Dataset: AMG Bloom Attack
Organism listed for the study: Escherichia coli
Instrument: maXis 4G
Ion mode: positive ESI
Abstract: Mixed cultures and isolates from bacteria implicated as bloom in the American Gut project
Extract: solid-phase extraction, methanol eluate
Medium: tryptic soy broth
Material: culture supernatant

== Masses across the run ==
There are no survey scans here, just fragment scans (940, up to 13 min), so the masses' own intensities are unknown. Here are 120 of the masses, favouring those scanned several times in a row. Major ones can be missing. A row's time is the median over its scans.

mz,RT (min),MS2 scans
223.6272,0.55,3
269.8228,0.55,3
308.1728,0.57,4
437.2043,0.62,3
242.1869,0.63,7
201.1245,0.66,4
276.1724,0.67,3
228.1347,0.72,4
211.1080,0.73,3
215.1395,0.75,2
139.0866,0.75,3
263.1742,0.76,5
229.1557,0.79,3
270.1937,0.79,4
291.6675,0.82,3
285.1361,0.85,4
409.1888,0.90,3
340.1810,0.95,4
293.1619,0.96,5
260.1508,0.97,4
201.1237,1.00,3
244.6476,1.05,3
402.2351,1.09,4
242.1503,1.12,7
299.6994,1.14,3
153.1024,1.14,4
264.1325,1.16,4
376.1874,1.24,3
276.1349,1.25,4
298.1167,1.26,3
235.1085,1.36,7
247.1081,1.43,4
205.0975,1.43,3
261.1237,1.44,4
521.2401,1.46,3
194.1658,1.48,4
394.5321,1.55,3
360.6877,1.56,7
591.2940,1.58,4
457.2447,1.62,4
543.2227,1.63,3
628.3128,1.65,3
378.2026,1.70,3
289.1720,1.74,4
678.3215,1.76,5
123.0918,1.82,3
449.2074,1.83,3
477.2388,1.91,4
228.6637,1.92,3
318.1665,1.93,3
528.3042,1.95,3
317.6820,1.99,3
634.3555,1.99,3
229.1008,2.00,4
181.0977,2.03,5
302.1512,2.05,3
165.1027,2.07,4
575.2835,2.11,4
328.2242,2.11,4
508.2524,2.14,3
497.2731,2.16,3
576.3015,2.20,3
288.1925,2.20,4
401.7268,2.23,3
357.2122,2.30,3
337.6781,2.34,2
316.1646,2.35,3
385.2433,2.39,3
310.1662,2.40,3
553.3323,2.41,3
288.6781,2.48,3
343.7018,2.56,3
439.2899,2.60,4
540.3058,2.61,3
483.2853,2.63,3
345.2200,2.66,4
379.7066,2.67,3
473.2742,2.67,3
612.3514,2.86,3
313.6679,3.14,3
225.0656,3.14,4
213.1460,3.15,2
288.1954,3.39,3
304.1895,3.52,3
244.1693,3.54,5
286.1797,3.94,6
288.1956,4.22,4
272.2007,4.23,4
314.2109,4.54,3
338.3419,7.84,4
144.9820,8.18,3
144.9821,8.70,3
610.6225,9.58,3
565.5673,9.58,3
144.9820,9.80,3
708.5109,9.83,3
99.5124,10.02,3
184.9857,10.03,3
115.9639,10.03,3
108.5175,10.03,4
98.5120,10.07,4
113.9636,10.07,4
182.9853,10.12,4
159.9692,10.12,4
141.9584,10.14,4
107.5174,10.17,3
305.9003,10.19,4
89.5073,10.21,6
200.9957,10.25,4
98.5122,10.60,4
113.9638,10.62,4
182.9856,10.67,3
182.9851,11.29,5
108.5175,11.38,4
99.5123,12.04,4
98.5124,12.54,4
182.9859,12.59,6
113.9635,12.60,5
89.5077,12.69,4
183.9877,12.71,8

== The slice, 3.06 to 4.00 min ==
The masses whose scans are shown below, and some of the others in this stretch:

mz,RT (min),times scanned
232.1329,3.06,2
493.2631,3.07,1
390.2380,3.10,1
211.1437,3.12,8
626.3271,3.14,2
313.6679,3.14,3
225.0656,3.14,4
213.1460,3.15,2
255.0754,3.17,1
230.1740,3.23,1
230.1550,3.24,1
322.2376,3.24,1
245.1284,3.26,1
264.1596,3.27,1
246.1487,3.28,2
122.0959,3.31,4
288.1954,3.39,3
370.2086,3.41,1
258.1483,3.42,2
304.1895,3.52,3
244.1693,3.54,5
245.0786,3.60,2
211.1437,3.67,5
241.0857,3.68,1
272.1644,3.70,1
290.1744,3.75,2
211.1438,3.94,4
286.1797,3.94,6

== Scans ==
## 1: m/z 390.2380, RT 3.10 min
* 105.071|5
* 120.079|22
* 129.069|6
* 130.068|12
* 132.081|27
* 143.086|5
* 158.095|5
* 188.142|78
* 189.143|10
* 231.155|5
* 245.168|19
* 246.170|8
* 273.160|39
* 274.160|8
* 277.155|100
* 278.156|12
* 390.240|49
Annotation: Ion formula probably C21H32N3O4+. Estimated probability 0.78.
Assigned peaks:
- 390.240 = C21H32N3O4+ (precursor)
- 277.155 = C15H21N2O3+
- 274.160 = C20H20N+
- 273.160 = C16H21N2O2+
- 188.142 = C13H18N+
- 158.095 = C11H12N+
- 143.086 = C11H11+
- 132.081 = C9H10N+
- 129.069 = C10H9+
- 120.079 = C8H10N+

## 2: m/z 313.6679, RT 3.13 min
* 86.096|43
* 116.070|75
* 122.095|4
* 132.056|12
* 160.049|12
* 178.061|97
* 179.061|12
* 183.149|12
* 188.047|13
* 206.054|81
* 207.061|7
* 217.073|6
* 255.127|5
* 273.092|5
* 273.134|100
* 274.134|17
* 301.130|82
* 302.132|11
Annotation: Low-mass fragments fit 86.096 C5H12N+. Often a marker: 86.096 (leucine or isoleucine immonium); isomers are possible. No formula scored well. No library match.

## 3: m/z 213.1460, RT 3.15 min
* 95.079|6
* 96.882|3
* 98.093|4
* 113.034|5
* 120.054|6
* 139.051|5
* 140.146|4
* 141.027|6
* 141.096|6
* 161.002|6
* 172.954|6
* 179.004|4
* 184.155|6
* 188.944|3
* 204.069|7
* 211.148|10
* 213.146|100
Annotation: The ion is C10H22NaO3+. This ion alone may not settle the call.

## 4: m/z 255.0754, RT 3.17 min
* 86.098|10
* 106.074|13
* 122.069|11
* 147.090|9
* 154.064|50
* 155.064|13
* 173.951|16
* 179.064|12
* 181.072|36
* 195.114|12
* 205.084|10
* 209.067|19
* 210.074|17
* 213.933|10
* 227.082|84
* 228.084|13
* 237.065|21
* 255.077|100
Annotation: Likely formula C14H10N2O3 ([M+H]+, ion C14H11N2O3+).

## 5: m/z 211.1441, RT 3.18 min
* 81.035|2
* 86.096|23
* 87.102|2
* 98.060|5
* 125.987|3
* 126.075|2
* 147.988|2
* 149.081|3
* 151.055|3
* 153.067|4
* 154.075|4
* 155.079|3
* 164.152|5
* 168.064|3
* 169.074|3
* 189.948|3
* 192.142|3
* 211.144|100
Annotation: Likely formula C11H18N2O2 ([M+H]+, ion C11H19N2O2+). Estimated probability 0.88. Class: Carboxylic acids and derivatives.
Candidates for C11H18N2O2 [M+H]+, with the chance of each:
- Cyclo(proline-leucine), CC(C)CC1NC(=O)C2CCCN2C1=O 15%
- not listed 85%
Assigned peaks:
- 211.144 = C11H19N2O2+ (precursor)
- 153.067 = C7H9N2O2+ loss of C4H10
- 98.060 = C5H8NO+
- 86.096 = C5H12N+
- 81.035 = C5H5O+

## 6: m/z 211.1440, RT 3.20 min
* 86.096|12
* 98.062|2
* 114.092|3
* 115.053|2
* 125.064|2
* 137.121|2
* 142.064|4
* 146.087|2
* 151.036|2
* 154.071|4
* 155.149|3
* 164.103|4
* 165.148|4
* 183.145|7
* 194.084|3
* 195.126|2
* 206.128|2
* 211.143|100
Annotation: [M+H]+ of C11H18N2O2; a weak lead is Cyclo(proline-leucine), CC(C)CC1NC(=O)C2CCCN2C1=O or something close to it.

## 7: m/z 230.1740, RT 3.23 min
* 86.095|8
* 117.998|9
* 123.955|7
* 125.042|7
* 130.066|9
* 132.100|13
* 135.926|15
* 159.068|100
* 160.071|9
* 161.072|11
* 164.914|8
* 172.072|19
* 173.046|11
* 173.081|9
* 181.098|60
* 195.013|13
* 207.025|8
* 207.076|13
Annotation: The ion is C12H24NO3+. This scan alone may not settle the call. Some main peaks are unassigned, so the spectrum may be mixed.

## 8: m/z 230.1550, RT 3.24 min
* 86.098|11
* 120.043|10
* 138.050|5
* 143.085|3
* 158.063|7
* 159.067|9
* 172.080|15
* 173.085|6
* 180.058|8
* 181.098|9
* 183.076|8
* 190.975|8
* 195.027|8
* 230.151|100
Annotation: Ion formula probably C15H20NO+.

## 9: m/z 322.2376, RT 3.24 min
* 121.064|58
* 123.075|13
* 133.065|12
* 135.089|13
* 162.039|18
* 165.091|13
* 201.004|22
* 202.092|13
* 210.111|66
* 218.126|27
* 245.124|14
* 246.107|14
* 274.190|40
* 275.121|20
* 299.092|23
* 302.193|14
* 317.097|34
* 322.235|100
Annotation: The ion is C19H32NO3+. This scan alone may not settle the call.

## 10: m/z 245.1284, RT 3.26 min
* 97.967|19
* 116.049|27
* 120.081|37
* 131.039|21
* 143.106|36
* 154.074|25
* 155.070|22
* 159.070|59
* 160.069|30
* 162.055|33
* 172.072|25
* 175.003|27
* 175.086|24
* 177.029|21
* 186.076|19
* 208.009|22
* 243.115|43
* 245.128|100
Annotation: Ion formula probably C14H17N2O2+. This scan alone may not settle the call. Some main peaks are unassigned, so the spectrum may be mixed.

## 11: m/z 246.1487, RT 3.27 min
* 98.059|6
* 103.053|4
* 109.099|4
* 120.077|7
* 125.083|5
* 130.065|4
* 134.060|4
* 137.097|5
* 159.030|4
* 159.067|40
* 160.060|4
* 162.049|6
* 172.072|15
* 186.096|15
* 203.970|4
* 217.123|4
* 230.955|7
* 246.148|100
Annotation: Likely formula C15H19NO2 ([M+H]+, ion C15H20NO2+). Estimated probability 0.82. Class: Quinolines and derivatives.
Assigned peaks:
- 246.148 = C15H20NO2+ (precursor)
- 217.123 = C14H17O2+ loss of CH3N
- 137.097 = C9H13O+
- 134.060 = C8H8NO+
- 130.065 = C9H8N+
- 103.053 = C8H7+
- 98.059 = C5H8NO+

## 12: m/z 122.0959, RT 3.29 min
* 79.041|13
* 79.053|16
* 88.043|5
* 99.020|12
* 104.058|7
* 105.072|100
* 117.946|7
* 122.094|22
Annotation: Likely formula C8H11N ([M+H]+, ion C8H12N+).

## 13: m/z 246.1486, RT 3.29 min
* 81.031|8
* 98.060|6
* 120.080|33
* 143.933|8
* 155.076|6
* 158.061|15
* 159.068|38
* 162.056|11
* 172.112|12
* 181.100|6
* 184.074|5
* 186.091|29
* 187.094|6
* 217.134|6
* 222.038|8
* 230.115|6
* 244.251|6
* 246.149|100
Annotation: Ion formula probably C15H20NO2+. Estimated probability 0.81.
Assigned peaks:
- 246.149 = C15H20NO2+ (precursor)
- 186.091 = C12H12NO+ loss of C3H8O
- 181.100 = C14H13+
- 172.112 = C12H14N+ loss of C3H6O2
- 162.056 = C9H8NO2+ loss of C6H12
- 158.061 = C10H8NO+ loss of C5H12O
- 120.080 = C8H10N+
- 98.060 = C5H8NO+

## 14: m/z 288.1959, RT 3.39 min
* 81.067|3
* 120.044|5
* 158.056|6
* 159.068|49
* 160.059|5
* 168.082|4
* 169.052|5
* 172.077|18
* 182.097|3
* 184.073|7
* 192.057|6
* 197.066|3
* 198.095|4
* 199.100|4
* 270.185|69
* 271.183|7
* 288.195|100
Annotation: Mass differences fit H2O to 270.185. Formula candidates: C18H26NO2+ 0.95. If right, neutral C18H25NO2, [M+H]+. Under C18H26NO2+: fragment formulas: 270.185 C18H24NO+, 172.077 C11H10NO+, 120.044 C7H6NO+. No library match.

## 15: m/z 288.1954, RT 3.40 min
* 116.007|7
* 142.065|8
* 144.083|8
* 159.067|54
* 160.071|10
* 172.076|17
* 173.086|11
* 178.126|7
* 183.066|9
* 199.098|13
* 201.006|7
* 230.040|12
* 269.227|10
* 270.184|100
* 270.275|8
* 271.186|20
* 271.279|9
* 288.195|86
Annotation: Mass differences fit H2O to 270.184. Formula candidates: C18H26NO2+ 0.86. If right, neutral C18H25NO2, [M+H]+. Under C18H26NO2+: fragment formulas: 270.184 C18H24NO+, 172.076 C11H10NO+, 142.065 C10H8N+. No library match.

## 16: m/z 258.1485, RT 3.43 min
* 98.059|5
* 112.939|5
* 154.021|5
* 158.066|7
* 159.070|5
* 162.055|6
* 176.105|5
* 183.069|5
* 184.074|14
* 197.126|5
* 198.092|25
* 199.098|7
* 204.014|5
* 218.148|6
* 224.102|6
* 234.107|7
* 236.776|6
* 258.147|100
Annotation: Formula candidates: C16H20NO2+ 0.88. If right, neutral C16H19NO2, [M+H]+. Under C16H20NO2+: fragments: 198.092 C13H12NO+, 176.105 C11H14NO+, 162.055 C9H8NO2+, 98.059 C5H8NO+. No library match.

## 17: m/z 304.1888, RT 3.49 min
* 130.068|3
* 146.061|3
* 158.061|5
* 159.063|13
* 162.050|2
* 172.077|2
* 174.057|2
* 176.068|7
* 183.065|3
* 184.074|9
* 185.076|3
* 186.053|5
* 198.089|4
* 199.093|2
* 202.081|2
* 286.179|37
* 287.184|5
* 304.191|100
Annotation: Ion formula probably C18H26NO3+. This scan alone may not settle the call.

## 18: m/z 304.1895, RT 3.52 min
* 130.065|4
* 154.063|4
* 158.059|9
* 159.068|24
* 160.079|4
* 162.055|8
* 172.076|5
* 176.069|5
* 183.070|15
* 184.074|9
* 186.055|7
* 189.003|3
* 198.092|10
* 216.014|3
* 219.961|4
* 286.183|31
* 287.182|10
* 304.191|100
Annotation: Ion formula probably C18H26NO3+.

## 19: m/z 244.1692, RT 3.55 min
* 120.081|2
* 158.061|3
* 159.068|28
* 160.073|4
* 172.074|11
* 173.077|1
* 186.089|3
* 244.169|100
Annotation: Likely formula C16H21NO ([M+H]+, ion C16H22NO+). This scan alone may not settle the call. Estimated probability 0.85.
Candidates for C16H21NO [M+H]+, with the chance of each:
- HHQ, CCCCCCCc1cc(=O)c2ccccc2[nH]1 16%
- 2-(5-methylhexyl)-1H-quinolin-4-one, CC(C)CCCCc1cc(=O)c2ccccc2[nH]1 5%
- not listed 79%
Assigned peaks:
- 244.169 = C16H22NO+ (precursor)
- 172.074 = C11H10NO+ loss of C5H12
- 158.061 = C10H8NO+ loss of C6H14
- 120.081 = C8H10N+

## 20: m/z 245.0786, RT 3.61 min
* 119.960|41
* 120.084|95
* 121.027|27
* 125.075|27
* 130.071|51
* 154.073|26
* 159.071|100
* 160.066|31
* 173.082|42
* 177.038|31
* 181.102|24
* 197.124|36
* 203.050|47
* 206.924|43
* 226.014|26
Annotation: Ion formula probably C12H14NaO4+. This ion alone may not settle the call.

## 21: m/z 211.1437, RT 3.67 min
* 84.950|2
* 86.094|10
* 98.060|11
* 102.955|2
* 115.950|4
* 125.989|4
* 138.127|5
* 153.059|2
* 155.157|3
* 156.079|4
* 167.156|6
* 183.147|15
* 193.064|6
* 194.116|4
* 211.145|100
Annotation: The ion is C11H19N2O2+.

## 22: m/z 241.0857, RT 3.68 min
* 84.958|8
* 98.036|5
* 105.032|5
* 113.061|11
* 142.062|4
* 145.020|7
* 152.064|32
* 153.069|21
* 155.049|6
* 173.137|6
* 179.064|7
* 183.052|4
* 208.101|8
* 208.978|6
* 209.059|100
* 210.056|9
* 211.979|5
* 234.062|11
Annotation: Likely formula C15H12O3 ([M+H]+, ion C15H13O3+). This scan alone may not settle the call. Estimated probability 0.91.
Candidates for C15H12O3 [M+H]+, with the chance of each:
- Methyl 2-benzoylbenzoate, COC(=O)c1ccccc1C(=O)c1ccccc1 28%
- not listed 72%
Assigned peaks:
- 209.059 = C14H9O2+ loss of CH4O
- 155.049 = C11H7O+ loss of C4H6O2
- 153.069 = C12H9+ loss of C3H4O3

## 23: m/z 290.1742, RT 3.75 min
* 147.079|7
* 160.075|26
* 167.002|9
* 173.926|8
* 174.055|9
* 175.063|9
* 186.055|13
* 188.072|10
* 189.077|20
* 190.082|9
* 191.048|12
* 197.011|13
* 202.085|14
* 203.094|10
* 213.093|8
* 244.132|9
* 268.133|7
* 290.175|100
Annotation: Ion formula probably C17H24NO3+.

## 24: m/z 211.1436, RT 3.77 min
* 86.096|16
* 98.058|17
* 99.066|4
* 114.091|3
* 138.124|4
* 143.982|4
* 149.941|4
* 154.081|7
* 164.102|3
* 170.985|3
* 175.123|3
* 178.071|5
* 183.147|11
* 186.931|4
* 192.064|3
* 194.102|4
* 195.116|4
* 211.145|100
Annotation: Likely formula C11H18N2O2 ([M+H]+, ion C11H19N2O2+).

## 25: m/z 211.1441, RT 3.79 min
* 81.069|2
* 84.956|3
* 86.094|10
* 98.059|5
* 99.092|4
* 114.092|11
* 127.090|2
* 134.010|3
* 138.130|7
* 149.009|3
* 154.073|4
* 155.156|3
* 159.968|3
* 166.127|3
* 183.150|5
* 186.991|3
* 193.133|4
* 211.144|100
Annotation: [M+H]+ of C11H18N2O2; a weak lead is Cyclo(proline-leucine), CC(C)CC1NC(=O)C2CCCN2C1=O or something close to it.

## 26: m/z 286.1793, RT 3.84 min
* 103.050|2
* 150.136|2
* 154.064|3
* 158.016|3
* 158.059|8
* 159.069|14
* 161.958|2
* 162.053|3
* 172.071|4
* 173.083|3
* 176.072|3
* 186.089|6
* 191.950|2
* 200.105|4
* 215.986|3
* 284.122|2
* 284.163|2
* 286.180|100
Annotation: Ion formula probably C18H24NO2+.

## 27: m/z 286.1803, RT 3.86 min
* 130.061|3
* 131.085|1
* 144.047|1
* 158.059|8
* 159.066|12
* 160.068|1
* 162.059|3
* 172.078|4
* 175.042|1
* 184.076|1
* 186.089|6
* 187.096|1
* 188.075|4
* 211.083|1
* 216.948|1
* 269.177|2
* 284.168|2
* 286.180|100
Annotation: Likely formula C18H23NO2 ([M+H]+, ion C18H24NO2+).

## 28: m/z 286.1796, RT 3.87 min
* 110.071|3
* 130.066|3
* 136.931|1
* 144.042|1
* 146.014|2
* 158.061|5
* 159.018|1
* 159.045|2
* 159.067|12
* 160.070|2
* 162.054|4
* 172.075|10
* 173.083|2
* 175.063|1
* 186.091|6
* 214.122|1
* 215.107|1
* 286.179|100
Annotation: Likely formula C18H23NO2 ([M+H]+, ion C18H24NO2+). Estimated probability 0.87.
Candidates for C18H23NO2 [M+H]+, with the chance of each:
- CC(=O)CCCCCCCc1cc(=O)c2ccccc2[nH]1 12%
- C=CCCCCCCCc1cc(=O)c2ccccc2n1O (in silico) 5%
- CCCCCC=CCc1c(C)c(O)c2ccccc2[n+]1[O-] 4%
- not listed 79%
Assigned peaks:
- 286.179 = C18H24NO2+ (precursor)
- 215.107 = C14H15O2+ loss of C4H9N
- 214.122 = C14H16NO+ loss of C4H8O
- 186.091 = C12H12NO+
- 172.075 = C11H10NO+
- 162.054 = C9H8NO2+
- 159.045 = C10H7O2+
- 158.061 = C10H8NO+
- 130.066 = C9H8N+

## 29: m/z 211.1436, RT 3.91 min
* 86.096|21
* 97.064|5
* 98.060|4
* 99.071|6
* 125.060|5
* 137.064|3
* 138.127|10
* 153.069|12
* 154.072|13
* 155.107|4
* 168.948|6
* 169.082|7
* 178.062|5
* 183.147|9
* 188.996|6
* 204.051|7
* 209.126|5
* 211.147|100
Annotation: Mass differences fit CO to 183.147. Low-mass fragments fit 86.096 C5H12N+. Often a marker: 86.096 (leucine or isoleucine immonium); isomers are possible. No formula scored well. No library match.

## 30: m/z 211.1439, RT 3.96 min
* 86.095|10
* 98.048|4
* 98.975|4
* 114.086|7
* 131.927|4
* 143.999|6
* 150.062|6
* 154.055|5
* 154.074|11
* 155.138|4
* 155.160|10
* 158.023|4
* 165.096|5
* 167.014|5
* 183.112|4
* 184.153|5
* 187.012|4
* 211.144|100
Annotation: The ion is C11H19N2O2+. This scan alone may not settle the call.

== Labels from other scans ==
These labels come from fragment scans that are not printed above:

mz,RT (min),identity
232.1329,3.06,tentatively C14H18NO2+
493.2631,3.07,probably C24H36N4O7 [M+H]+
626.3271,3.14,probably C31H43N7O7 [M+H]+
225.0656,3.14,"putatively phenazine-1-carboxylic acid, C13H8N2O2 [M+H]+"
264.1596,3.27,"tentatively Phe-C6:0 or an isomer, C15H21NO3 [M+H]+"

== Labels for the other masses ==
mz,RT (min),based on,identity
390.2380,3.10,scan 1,tentatively C21H32N3O4+
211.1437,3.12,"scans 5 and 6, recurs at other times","tentatively Cyclo(proline-leucine) or an isomer, C11H18N2O2 [M+H]+ (perhaps background, or a peak's tail)"
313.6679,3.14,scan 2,unknown
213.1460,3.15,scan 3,probably C10H22NaO3+
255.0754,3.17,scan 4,probably C14H10N2O3 [M+H]+
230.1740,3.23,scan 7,probably C12H24NO3+ (the spectrum may be mixed)
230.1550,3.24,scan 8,tentatively C15H20NO+
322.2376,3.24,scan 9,probably C19H32NO3+
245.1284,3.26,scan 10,tentatively C14H17N2O2+ (the spectrum may be mixed)
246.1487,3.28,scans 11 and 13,probably C15H19NO2 [M+H]+
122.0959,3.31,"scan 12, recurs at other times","probably C8H11N [M+H]+ (perhaps background, or a peak's tail)"
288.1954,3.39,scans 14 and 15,unknown
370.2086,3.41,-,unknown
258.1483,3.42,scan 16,unknown
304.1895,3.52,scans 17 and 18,tentatively C18H26NO3+
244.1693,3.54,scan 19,probably C16H21NO [M+H]+
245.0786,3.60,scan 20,tentatively C12H14NaO4+
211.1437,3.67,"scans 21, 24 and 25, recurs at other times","tentatively Cyclo(proline-leucine) or an isomer, C11H18N2O2 [M+H]+ (perhaps background, or a peak's tail)"
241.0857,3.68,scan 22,probably C15H12O3 [M+H]+
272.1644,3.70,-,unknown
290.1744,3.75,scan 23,tentatively C17H24NO3+
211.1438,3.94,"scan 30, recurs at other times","probably C11H19N2O2+ (perhaps background, or a peak's tail)"
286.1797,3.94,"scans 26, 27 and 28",probably C18H23NO2 [M+H]+